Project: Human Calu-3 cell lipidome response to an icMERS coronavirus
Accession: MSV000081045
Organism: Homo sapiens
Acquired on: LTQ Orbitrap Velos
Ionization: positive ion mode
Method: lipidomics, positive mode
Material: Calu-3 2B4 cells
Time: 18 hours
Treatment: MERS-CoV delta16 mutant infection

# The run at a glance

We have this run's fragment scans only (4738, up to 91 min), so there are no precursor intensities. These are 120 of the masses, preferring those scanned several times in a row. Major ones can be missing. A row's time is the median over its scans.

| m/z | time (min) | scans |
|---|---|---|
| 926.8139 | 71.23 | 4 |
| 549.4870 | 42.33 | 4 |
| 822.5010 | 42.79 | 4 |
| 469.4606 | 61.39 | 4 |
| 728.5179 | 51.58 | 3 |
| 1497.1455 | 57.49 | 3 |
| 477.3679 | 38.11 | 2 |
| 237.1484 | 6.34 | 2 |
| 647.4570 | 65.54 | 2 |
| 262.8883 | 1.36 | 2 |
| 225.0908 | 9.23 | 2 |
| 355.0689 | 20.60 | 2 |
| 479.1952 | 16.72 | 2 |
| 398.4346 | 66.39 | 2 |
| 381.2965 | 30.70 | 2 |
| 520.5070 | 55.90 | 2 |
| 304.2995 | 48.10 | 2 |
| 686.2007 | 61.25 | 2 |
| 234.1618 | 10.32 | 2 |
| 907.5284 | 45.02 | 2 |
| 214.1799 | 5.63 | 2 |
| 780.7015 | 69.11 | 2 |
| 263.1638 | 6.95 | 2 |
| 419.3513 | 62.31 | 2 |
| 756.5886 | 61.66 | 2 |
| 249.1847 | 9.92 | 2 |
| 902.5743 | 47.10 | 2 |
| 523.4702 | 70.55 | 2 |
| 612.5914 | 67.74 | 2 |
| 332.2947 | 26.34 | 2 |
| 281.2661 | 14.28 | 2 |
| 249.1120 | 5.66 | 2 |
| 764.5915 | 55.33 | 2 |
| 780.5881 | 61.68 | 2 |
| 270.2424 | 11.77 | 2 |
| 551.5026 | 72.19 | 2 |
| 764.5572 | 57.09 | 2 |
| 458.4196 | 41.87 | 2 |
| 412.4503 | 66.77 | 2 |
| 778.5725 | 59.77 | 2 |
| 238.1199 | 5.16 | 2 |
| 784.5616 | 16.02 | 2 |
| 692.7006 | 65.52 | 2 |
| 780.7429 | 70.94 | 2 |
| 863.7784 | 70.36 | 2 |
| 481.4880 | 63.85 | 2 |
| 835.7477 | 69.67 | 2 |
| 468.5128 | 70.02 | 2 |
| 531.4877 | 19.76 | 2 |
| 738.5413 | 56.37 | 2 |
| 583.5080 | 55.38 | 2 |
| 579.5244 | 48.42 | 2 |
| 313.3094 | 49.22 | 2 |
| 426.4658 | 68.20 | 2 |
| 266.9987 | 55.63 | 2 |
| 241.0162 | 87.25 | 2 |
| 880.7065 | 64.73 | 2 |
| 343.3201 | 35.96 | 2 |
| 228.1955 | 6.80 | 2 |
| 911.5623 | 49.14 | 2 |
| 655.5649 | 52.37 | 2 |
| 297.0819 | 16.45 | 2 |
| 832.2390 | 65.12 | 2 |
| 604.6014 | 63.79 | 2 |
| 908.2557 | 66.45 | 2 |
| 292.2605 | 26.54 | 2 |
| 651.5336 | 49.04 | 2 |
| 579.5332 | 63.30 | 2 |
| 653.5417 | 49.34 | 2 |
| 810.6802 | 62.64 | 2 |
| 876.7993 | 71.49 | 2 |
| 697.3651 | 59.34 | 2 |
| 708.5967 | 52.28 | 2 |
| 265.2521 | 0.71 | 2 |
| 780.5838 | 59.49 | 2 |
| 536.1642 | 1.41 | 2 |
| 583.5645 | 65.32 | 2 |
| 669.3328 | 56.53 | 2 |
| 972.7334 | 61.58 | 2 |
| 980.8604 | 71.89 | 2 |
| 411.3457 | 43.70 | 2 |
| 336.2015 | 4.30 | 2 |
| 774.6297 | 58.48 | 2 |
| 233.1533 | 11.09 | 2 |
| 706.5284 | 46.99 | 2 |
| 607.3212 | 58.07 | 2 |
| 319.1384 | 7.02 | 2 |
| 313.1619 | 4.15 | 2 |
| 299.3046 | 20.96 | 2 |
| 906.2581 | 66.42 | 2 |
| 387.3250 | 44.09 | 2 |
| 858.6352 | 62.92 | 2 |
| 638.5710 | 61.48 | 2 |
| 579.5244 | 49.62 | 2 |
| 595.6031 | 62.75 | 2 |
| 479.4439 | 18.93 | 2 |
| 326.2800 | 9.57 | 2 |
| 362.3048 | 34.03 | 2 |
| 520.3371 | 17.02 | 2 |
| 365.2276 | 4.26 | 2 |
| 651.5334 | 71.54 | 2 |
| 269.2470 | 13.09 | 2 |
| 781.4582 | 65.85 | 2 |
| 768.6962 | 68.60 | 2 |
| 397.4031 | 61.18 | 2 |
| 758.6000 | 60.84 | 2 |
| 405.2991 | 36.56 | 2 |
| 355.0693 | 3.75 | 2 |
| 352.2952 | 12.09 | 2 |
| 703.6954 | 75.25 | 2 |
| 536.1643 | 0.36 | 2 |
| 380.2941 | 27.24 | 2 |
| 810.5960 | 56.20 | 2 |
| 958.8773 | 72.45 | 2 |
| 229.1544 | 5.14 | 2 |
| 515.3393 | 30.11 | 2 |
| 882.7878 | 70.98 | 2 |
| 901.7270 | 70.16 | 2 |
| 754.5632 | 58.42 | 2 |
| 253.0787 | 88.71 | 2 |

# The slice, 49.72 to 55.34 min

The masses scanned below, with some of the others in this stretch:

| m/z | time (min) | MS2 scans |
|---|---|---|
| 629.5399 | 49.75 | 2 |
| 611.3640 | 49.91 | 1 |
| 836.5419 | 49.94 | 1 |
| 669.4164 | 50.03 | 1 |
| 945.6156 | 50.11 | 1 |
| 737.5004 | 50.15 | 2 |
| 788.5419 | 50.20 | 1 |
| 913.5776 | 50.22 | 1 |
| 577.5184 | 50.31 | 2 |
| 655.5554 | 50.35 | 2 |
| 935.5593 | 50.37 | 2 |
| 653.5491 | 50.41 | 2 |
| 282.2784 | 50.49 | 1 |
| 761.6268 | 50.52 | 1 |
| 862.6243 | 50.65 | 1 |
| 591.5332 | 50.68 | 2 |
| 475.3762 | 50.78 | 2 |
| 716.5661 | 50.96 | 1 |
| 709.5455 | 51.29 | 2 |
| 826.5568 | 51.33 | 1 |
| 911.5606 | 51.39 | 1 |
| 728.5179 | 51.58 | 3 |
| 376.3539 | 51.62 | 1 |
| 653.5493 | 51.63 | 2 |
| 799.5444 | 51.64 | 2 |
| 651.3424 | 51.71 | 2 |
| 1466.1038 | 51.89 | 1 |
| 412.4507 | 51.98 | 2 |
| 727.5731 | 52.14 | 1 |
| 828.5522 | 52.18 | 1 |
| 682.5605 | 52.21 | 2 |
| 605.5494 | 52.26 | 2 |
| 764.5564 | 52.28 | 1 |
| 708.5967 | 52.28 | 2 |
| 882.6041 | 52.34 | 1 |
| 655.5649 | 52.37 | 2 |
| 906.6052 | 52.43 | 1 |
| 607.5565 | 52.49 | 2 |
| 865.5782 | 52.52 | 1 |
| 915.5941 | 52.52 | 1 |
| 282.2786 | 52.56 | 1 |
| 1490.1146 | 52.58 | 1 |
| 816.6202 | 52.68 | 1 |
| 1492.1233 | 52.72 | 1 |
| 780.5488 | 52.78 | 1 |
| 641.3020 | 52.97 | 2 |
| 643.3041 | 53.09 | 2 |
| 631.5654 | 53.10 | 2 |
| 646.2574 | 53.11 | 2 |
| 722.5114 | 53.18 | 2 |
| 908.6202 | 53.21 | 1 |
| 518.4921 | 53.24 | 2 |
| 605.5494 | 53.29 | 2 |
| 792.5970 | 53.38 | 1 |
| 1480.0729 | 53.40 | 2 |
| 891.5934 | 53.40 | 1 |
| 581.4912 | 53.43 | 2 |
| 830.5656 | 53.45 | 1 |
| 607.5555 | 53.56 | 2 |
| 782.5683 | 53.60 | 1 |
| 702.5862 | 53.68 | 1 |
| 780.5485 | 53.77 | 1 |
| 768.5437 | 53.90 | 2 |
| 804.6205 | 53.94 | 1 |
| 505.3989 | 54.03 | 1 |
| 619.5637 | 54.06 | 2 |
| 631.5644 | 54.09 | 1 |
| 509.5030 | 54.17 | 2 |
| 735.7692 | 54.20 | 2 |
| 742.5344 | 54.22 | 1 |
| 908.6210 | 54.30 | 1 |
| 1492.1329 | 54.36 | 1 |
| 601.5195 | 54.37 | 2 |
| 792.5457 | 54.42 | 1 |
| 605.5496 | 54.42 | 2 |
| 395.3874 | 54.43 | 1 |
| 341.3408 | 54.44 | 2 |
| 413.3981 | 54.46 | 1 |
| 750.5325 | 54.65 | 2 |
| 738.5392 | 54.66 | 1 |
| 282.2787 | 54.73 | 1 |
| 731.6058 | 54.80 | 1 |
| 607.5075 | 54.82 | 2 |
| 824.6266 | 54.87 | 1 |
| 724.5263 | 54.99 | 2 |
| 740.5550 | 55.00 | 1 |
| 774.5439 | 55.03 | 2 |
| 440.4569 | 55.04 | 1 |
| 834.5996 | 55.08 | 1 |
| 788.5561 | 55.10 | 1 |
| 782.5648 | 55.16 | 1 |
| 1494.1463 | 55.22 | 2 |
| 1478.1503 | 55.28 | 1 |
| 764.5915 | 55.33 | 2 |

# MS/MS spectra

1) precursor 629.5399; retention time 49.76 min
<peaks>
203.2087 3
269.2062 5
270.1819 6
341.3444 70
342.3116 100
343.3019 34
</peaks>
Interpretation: Best ion formula, uncertain: C41H71O4+. The selected precursor is its M+2 isotope peak.

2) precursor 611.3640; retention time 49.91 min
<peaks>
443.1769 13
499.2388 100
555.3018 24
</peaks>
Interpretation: Best ion formula, uncertain: C40H52O3P+. Likely class: Benzene and substituted derivatives.
Ranked candidates for C40H51O3P [M+H]+: CC(C)(C)c1ccc(OP(Oc2ccc(-c3ccccc3)cc2)Oc2ccc(C(C)(C)C)cc2C(C)(C)C)c(C(C)(C)C)c1 (in silico) (0.10) | not listed (0.90)
Assigned peaks: m/z 443.1769 C28H28O3P+ | m/z 499.2388 C32H36O3P+ | m/z 555.3018 C36H44O3P+

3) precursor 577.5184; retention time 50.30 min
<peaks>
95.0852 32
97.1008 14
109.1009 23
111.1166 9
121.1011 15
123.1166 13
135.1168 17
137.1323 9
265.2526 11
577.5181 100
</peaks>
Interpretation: The ion is C37H69O4+. Likely class: Glycerolipids.
Assigned peaks: m/z 95.0852 C7H11+ | m/z 97.1008 C7H13+ | m/z 109.1009 C8H13+ | m/z 111.1166 C8H15+ | m/z 121.1011 C9H13+ | m/z 123.1166 C9H15+ | m/z 135.1168 C10H15+ | m/z 137.1323 C10H17+ | m/z 265.2526 C18H33O+ | m/z 577.5181 precursor

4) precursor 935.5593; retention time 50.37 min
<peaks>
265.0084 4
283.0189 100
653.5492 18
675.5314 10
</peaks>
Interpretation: Lipid PI 40:5 (C49H85O13P, [M+Na]+); chains and positions are not fixed.
Assigned peaks: m/z 283.0189 C6H13NaO9P+

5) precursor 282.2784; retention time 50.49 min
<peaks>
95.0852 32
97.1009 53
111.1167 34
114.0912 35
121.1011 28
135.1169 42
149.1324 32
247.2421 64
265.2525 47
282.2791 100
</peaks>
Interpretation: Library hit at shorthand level: FA 18:1 amide | C18H35NO | [M+H]+. Compound class: fatty acid amide.
Assigned peaks: m/z 95.0852 C7H11+ | m/z 97.1009 C7H13+ | m/z 111.1167 C8H15+ | m/z 114.0912 C6H12NO+ | m/z 121.1011 C9H13+ | m/z 135.1169 C10H15+ | m/z 149.1324 C11H17+ | m/z 247.2421 C18H31+ | m/z 265.2525 C18H33O+ | m/z 282.2791 precursor

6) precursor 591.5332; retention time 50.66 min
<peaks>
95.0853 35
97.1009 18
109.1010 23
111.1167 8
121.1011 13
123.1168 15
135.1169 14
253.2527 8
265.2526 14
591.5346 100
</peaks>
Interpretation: The ion is C38H71O4+. Likely class: Glycerolipids.
Assigned peaks: m/z 95.0853 C7H11+ | m/z 97.1009 C7H13+ | m/z 109.1010 C8H13+ | m/z 111.1167 C8H15+ | m/z 121.1011 C9H13+ | m/z 123.1168 C9H15+ | m/z 135.1169 C10H15+ | m/z 253.2527 C17H33O+ | m/z 265.2526 C18H33O+ | m/z 591.5346 precursor

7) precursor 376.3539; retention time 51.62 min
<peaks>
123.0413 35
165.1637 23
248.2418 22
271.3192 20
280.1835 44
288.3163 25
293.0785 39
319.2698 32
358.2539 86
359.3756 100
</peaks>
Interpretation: Fragments with one fitting formula: 165.1637 C12H21+.

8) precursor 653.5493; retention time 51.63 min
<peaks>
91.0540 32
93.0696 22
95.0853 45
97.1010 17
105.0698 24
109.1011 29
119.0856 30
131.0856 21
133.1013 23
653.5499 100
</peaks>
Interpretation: The ion is C43H73O4+. Likely class: Glycerolipids.
Assigned peaks: m/z 91.0540 C7H7+ | m/z 93.0696 C7H9+ | m/z 95.0853 C7H11+ | m/z 97.1010 C7H13+ | m/z 105.0698 C8H9+ | m/z 109.1011 C8H13+ | m/z 119.0856 C9H11+ | m/z 131.0856 C10H11+ | m/z 133.1013 C10H13+ | m/z 653.5499 precursor

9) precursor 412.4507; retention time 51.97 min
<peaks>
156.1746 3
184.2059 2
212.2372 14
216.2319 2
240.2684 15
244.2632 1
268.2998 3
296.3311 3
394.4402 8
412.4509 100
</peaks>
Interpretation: Ion C27H58NO+, likely [M+H]+ of C27H57NO; structure open. Likely class: Organonitrogen compounds.
Assigned peaks: m/z 156.1746 C10H22N+ | m/z 184.2059 C12H26N+ | m/z 212.2372 C14H30N+ | m/z 216.2319 C13H30NO+ | m/z 240.2684 C16H34N+ | m/z 244.2632 C15H34NO+ | m/z 268.2998 C18H38N+ | m/z 296.3311 C20H42N+ | m/z 394.4402 C27H56N+ | m/z 412.4509 precursor

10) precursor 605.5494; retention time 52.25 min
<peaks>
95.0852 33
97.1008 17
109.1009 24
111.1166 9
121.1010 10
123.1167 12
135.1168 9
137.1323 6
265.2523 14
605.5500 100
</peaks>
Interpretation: The ion is C39H73O4+. Likely class: Glycerolipids.
Assigned peaks: m/z 95.0852 C7H11+ | m/z 97.1008 C7H13+ | m/z 109.1009 C8H13+ | m/z 111.1166 C8H15+ | m/z 121.1010 C9H13+ | m/z 123.1167 C9H15+ | m/z 135.1168 C10H15+ | m/z 137.1323 C10H17+ | m/z 265.2523 C18H33O+ | m/z 605.5500 precursor

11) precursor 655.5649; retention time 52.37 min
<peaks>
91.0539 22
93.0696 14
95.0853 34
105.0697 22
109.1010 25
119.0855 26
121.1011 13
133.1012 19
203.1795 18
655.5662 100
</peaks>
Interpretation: Ion C43H75O4+, likely [M+H-H2O]+ of C43H76O5; structure open. Likely class: Glycerolipids.
Assigned peaks: m/z 91.0539 C7H7+ | m/z 93.0696 C7H9+ | m/z 95.0853 C7H11+ | m/z 105.0697 C8H9+ | m/z 109.1010 C8H13+ | m/z 119.0855 C9H11+ | m/z 121.1011 C9H13+ | m/z 133.1012 C10H13+ | m/z 203.1795 C15H23+ | m/z 655.5662 precursor

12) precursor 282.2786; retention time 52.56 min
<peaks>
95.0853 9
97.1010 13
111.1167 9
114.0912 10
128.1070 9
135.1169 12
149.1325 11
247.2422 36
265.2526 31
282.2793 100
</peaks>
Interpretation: C18H35NO, seen as [M+H]+: FA 18:1 amide. Double-bond position and branching are not determined. Belongs to fatty acid amide.
Assigned peaks: m/z 95.0853 C7H11+ | m/z 97.1010 C7H13+ | m/z 111.1167 C8H15+ | m/z 114.0912 C6H12NO+ | m/z 128.1070 C7H14NO+ | m/z 135.1169 C10H15+ | m/z 149.1325 C11H17+ | m/z 247.2422 C18H31+ | m/z 265.2526 C18H33O+ | m/z 282.2793 precursor

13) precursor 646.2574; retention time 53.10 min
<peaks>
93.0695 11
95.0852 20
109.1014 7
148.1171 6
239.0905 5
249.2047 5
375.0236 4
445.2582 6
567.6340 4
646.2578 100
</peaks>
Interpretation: Fragments with one fitting formula: 109.1014 C8H13+, 95.0852 C7H11+, 93.0695 C7H9+.

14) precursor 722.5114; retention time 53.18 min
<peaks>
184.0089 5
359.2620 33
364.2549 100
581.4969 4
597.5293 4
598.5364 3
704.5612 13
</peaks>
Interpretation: Ion C41H73NO7P+, likely [M+H]+ of C41H72NO7P; structure open.

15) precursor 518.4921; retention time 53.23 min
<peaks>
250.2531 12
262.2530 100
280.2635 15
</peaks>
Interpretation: The ion is C34H64NO2+.
Assigned peaks: m/z 250.2531 C17H32N+ | m/z 262.2530 C18H32N+ | m/z 280.2635 C18H34NO+

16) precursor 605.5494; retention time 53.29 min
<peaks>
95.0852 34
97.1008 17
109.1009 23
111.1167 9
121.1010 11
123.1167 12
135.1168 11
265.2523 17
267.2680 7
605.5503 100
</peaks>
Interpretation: Ion C39H73O4+, likely [M+H-H2O]+ of C39H74O5; structure open. Likely class: Glycerolipids.
Assigned peaks: m/z 95.0852 C7H11+ | m/z 97.1008 C7H13+ | m/z 109.1009 C8H13+ | m/z 111.1167 C8H15+ | m/z 121.1010 C9H13+ | m/z 123.1167 C9H15+ | m/z 135.1168 C10H15+ | m/z 265.2523 C18H33O+ | m/z 267.2680 C18H35O+ | m/z 605.5503 precursor

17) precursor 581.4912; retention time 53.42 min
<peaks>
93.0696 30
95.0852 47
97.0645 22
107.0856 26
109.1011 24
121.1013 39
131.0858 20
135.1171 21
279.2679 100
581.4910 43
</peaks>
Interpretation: Best ion formula, uncertain: C39H65O3+.
Assigned peaks: m/z 93.0696 C7H9+ | m/z 95.0852 C7H11+ | m/z 97.0645 C6H9O+ | m/z 107.0856 C8H11+ | m/z 109.1011 C8H13+ | m/z 121.1013 C9H13+ | m/z 131.0858 C10H11+ | m/z 135.1171 C10H15+ | m/z 279.2679 C19H35O+ | m/z 581.4910 precursor

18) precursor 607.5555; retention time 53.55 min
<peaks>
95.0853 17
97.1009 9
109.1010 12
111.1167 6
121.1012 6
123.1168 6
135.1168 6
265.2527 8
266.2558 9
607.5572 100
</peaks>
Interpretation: Fragments with one fitting formula: 135.1168 C10H15+, 123.1168 C9H15+, 121.1012 C9H13+, 111.1167 C8H15+, 109.1010 C8H13+, 97.1009 C7H13+, 95.0853 C7H11+.

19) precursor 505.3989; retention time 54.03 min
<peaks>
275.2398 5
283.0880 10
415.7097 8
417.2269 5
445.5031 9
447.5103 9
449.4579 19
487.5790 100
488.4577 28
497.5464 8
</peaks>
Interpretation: Best ion formula, uncertain: C30H53N2O4+. This scan alone may not settle the call. Some main peaks are unassigned, so the spectrum may be mixed.

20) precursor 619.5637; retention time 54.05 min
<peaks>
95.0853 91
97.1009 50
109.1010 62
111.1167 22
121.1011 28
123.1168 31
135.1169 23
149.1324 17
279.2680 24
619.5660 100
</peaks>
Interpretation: Ion C40H75O4+, likely [M+H-H2O]+ of C40H76O5; structure open. Likely class: Glycerolipids.
Assigned peaks: m/z 95.0853 C7H11+ | m/z 97.1009 C7H13+ | m/z 109.1010 C8H13+ | m/z 111.1167 C8H15+ | m/z 121.1011 C9H13+ | m/z 123.1168 C9H15+ | m/z 135.1169 C10H15+ | m/z 149.1324 C11H17+ | m/z 279.2680 C19H35O+ | m/z 619.5660 precursor

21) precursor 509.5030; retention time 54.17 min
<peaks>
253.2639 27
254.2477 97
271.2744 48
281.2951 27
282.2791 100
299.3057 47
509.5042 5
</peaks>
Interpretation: Ion C32H65N2O2+, likely [M+H]+ of C32H64N2O2; structure open. Likely class: Fatty Acyls.
Ranked candidates for C32H64N2O2 [M+H]+: N-[2-(tetradecanoylamino)ethyl]hexadecanamide, CCCCCCCCCCCCCCCC(=O)NCCNC(=O)CCCCCCCCCCCCC (0.50) | not listed (0.50)
Assigned peaks: m/z 253.2639 C16H33N2+ | m/z 254.2477 C16H32NO+ | m/z 271.2744 C16H35N2O+ | m/z 281.2951 C18H37N2+ | m/z 282.2791 C18H36NO+ | m/z 299.3057 C18H39N2O+ | m/z 509.5042 precursor

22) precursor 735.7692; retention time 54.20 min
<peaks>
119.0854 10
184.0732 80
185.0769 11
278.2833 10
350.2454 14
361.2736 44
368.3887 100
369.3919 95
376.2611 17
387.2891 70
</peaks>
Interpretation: Possibly a dimer of the ion at 368.3887. Fragments with one fitting formula: 119.0854 C9H11+.

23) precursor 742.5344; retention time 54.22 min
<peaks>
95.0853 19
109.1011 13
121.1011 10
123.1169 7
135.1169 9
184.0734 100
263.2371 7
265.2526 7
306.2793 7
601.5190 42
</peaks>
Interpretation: The ion is C41H77NO8P+. Likely class: Glycerophospholipids.
Assigned peaks: m/z 95.0853 C7H11+ | m/z 109.1011 C8H13+ | m/z 121.1011 C9H13+ | m/z 123.1169 C9H15+ | m/z 135.1169 C10H15+ | m/z 184.0734 C5H15NO4P+ | m/z 263.2371 C18H31O+ | m/z 265.2526 C18H33O+ | m/z 306.2793 C20H36NO+ | m/z 601.5190 C39H69O4+

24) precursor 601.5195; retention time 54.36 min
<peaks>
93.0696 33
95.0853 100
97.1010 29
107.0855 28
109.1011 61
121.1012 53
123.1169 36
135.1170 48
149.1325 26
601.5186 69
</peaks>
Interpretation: Ion C39H69O4+, likely [M+H-H2O]+ of C39H70O5; structure open.
Assigned peaks: m/z 93.0696 C7H9+ | m/z 95.0853 C7H11+ | m/z 97.1010 C7H13+ | m/z 107.0855 C8H11+ | m/z 109.1011 C8H13+ | m/z 121.1012 C9H13+ | m/z 123.1169 C9H15+ | m/z 135.1170 C10H15+ | m/z 149.1325 C11H17+ | m/z 601.5186 precursor

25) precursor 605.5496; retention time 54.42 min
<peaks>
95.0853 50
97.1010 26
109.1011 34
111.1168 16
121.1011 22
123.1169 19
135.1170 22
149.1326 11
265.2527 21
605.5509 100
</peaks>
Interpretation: The ion is C39H73O4+. Likely class: Glycerolipids.
Assigned peaks: m/z 95.0853 C7H11+ | m/z 97.1010 C7H13+ | m/z 109.1011 C8H13+ | m/z 111.1168 C8H15+ | m/z 121.1011 C9H13+ | m/z 123.1169 C9H15+ | m/z 135.1170 C10H15+ | m/z 149.1326 C11H17+ | m/z 265.2527 C18H33O+ | m/z 605.5509 precursor

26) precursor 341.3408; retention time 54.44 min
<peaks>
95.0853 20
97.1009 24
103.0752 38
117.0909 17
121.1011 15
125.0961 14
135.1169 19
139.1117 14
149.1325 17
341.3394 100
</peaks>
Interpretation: The ion is C22H45O2+. Likely class: Fatty Acyls.
Assigned peaks: m/z 95.0853 C7H11+ | m/z 97.1009 C7H13+ | m/z 103.0752 C5H11O2+ | m/z 117.0909 C6H13O2+ | m/z 121.1011 C9H13+ | m/z 125.0961 C8H13O+ | m/z 135.1169 C10H15+ | m/z 139.1117 C9H15O+ | m/z 149.1325 C11H17+ | m/z 341.3394 precursor

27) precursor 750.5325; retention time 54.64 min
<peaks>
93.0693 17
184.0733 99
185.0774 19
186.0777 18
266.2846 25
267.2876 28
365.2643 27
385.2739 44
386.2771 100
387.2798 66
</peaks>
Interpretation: Fragments with one fitting formula: 93.0693 C7H9+.

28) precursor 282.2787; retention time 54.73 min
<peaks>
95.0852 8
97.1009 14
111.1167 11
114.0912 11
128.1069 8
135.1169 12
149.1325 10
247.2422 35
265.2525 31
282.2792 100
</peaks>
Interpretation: A weak lead: FA 18:1 amide, C18H35NO, [M+H]+.
Assigned peaks: m/z 95.0852 C7H11+ | m/z 97.1009 C7H13+ | m/z 111.1167 C8H15+ | m/z 114.0912 C6H12NO+ | m/z 128.1069 C7H14NO+ | m/z 135.1169 C10H15+ | m/z 149.1325 C11H17+ | m/z 247.2422 C18H31+ | m/z 265.2525 C18H33O+ | m/z 282.2792 precursor

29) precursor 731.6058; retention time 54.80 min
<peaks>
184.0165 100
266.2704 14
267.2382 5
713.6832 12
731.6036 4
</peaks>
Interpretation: Best ion formula, uncertain: C41H84N2O6P+. This scan alone may not settle the call.
Assigned peaks: m/z 184.0165 C7H7NO3P+ | m/z 731.6036 precursor

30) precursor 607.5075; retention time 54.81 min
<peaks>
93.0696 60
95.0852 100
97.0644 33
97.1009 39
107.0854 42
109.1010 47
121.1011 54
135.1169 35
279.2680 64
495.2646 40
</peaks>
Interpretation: Best ion formula, uncertain: C41H67O3+.
Assigned peaks: m/z 93.0696 C7H9+ | m/z 95.0852 C7H11+ | m/z 97.0644 C6H9O+ | m/z 97.1009 C7H13+ | m/z 107.0854 C8H11+ | m/z 109.1010 C8H13+ | m/z 121.1011 C9H13+ | m/z 135.1169 C10H15+ | m/z 279.2680 C19H35O+

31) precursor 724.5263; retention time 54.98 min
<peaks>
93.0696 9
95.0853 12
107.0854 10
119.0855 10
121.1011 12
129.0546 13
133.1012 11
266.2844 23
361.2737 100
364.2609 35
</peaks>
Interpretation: The ion is C41H75NO7P+. Likely class: Glycerophospholipids.
Assigned peaks: m/z 93.0696 C7H9+ | m/z 95.0853 C7H11+ | m/z 107.0854 C8H11+ | m/z 119.0855 C9H11+ | m/z 121.1011 C9H13+ | m/z 129.0546 C6H9O3+ | m/z 133.1012 C10H13+ | m/z 266.2844 C18H36N+ | m/z 361.2737 C23H37O3+ | m/z 364.2609 C18H39NO4P+

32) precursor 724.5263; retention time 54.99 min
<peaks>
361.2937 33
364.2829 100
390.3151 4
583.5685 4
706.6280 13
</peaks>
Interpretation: Best ion formula, uncertain: C41H75NO7P+. This scan alone may not settle the call.
Assigned peaks: m/z 364.2829 C22H38NO3+ | m/z 390.3151 C28H40N+

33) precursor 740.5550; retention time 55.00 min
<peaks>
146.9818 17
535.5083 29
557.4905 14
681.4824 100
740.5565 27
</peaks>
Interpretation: A weak lead: PC O-32:1, C40H80NO7P, [M+Na]+.
Assigned peaks: m/z 146.9818 C2H5NaO4P+ | m/z 535.5083 C35H67O3+ | m/z 681.4824 C37H71NaO7P+ | m/z 740.5565 precursor

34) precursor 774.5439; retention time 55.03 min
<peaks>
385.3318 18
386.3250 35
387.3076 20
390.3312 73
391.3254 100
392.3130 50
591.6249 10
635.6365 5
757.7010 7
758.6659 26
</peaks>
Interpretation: The ion is C45H77NO7P+. This scan alone may not settle the call.

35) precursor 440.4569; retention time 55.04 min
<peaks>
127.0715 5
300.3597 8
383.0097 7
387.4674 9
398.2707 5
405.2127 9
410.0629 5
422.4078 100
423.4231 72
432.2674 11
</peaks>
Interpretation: Best ion formula, uncertain: C27H58N3O+. This scan alone may not settle the call. Some main peaks are unassigned, so the spectrum may be mixed.

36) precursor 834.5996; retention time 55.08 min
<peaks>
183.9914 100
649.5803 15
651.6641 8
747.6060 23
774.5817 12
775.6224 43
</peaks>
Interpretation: Best ion formula, uncertain: C48H85NO8P+. This scan alone may not settle the call.
Assigned peaks: m/z 183.9914 C7H5O4P+• | m/z 649.5803 C44H75NO2+• | m/z 747.6060 C46H84O5P+ | m/z 774.5817 C46H81NO6P+

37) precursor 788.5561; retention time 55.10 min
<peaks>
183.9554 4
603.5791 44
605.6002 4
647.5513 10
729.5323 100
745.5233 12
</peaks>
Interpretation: Best ion formula, uncertain: C44H80NNaO7P+. This scan alone may not settle the call. Some main peaks are unassigned, so the spectrum may be mixed.

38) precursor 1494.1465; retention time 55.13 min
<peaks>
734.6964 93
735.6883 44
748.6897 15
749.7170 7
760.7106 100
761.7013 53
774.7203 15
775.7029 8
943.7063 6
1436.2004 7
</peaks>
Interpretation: Best ion formula, uncertain: C80H164N2NaO16P2+. This ion alone may not settle the call. Some main peaks are unassigned, so the spectrum may be mixed.

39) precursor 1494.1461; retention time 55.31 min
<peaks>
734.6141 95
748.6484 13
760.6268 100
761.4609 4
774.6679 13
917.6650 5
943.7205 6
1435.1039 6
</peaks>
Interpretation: Best ion formula, uncertain: C80H164N2NaO16P2+. This ion alone may not settle the call. Some main peaks are unassigned, so the spectrum may be mixed.

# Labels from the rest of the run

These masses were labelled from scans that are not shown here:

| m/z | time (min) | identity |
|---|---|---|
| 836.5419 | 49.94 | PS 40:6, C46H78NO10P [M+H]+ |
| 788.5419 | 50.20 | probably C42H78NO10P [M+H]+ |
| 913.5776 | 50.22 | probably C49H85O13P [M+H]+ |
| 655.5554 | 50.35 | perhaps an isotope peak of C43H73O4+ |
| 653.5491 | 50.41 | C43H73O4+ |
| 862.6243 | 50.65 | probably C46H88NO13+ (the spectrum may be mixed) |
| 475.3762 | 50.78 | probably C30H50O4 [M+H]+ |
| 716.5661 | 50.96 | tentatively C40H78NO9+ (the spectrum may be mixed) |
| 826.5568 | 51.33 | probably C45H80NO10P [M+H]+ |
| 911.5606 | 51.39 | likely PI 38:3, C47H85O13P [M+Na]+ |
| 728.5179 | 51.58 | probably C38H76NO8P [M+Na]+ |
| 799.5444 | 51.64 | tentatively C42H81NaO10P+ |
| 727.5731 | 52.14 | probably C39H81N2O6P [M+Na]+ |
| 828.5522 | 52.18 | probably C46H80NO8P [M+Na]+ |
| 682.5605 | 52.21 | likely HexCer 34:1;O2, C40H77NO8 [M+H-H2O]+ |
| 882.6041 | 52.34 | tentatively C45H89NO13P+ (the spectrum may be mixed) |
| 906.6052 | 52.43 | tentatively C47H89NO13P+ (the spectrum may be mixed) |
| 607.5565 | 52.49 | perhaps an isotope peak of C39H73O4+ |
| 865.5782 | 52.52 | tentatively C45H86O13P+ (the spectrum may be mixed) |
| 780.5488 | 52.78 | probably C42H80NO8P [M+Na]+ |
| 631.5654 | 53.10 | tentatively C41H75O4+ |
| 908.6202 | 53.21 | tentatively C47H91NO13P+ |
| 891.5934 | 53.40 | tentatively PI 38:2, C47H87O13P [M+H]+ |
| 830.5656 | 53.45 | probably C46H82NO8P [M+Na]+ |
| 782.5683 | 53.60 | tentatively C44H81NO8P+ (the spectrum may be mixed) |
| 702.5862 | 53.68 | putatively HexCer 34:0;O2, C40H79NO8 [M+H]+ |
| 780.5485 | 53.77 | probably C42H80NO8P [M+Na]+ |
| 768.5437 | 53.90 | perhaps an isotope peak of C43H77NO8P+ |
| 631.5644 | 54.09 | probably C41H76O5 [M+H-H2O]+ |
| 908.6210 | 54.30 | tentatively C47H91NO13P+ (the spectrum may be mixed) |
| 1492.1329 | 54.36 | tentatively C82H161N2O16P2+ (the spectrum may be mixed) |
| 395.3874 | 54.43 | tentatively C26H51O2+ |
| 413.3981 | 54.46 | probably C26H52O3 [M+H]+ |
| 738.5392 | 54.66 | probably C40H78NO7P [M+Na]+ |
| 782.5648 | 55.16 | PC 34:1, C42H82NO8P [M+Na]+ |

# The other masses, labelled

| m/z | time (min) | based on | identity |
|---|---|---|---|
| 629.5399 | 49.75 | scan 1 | perhaps an isotope peak of C41H71O4+ |
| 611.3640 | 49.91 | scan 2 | tentatively C40H52O3P+ |
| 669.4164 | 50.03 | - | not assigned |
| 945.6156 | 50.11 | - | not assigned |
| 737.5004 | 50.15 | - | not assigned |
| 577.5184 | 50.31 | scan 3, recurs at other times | C37H69O4+ (perhaps background, or a peak's tail) |
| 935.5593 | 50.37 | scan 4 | PI 40:5, C49H85O13P [M+Na]+ |
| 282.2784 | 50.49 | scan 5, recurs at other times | putatively FA 18:1 amide, C18H35NO [M+H]+, usually a lab contaminant (perhaps background, or a peak's tail) |
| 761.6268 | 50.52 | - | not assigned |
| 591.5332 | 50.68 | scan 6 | C38H71O4+ |
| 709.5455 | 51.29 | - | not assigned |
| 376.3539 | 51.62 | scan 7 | not assigned |
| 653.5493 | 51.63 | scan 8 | C43H73O4+ |
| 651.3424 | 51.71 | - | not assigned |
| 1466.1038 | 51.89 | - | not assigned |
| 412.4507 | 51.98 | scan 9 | probably C27H57NO [M+H]+ |
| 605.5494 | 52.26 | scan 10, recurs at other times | C39H73O4+ (perhaps background, or a peak's tail) |
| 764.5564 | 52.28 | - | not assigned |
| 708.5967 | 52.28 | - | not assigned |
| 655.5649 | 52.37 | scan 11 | probably C43H76O5 [M+H-H2O]+ |
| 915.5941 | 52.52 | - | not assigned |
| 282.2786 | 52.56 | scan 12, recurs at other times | putatively FA 18:1 amide, C18H35NO [M+H]+, usually a lab contaminant (perhaps background, or a peak's tail) |
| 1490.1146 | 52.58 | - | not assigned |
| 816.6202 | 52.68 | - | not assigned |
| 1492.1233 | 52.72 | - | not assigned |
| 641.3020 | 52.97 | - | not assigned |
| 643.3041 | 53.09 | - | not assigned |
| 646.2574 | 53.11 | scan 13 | not assigned |
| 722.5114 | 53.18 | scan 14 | probably C41H72NO7P [M+H]+ |
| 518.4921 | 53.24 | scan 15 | C34H64NO2+ |
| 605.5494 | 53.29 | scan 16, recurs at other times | probably C39H74O5 [M+H-H2O]+ (perhaps background, or a peak's tail) |
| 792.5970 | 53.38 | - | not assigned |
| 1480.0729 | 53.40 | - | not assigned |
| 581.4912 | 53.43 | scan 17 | tentatively C39H65O3+ |
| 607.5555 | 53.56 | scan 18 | not assigned |
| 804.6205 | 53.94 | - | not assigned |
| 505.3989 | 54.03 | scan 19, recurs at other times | tentatively C30H53N2O4+ (the spectrum may be mixed) (perhaps background, or a peak's tail) |
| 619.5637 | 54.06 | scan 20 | probably C40H76O5 [M+H-H2O]+ |
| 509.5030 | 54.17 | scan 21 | probably C32H64N2O2 [M+H]+ |
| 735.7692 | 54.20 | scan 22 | not assigned |
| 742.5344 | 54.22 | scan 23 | C41H77NO8P+ |
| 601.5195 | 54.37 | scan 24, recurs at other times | probably C39H70O5 [M+H-H2O]+ (perhaps background, or a peak's tail) |
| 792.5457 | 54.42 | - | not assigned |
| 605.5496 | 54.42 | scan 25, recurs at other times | C39H73O4+ (perhaps background, or a peak's tail) |
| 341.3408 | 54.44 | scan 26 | C22H45O2+ |
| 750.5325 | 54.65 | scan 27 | not assigned |
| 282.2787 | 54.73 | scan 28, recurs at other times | tentatively FA 18:1 amide, C18H35NO [M+H]+, usually a lab contaminant (perhaps background, or a peak's tail) |
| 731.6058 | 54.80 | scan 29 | tentatively C41H84N2O6P+ |
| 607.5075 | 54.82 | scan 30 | tentatively C41H67O3+ |
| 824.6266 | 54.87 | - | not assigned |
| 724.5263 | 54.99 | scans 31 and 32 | C41H75NO7P+ |
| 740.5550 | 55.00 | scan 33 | tentatively PC O-32:1, C40H80NO7P [M+Na]+ |
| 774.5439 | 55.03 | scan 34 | probably C45H77NO7P+ |
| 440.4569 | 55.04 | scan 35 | tentatively C27H58N3O+ (the spectrum may be mixed) |
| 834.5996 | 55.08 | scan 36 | tentatively C48H85NO8P+ |
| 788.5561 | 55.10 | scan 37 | tentatively C44H80NNaO7P+ (the spectrum may be mixed) |
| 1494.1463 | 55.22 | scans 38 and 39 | tentatively C80H164N2NaO16P2+ (the spectrum may be mixed) |
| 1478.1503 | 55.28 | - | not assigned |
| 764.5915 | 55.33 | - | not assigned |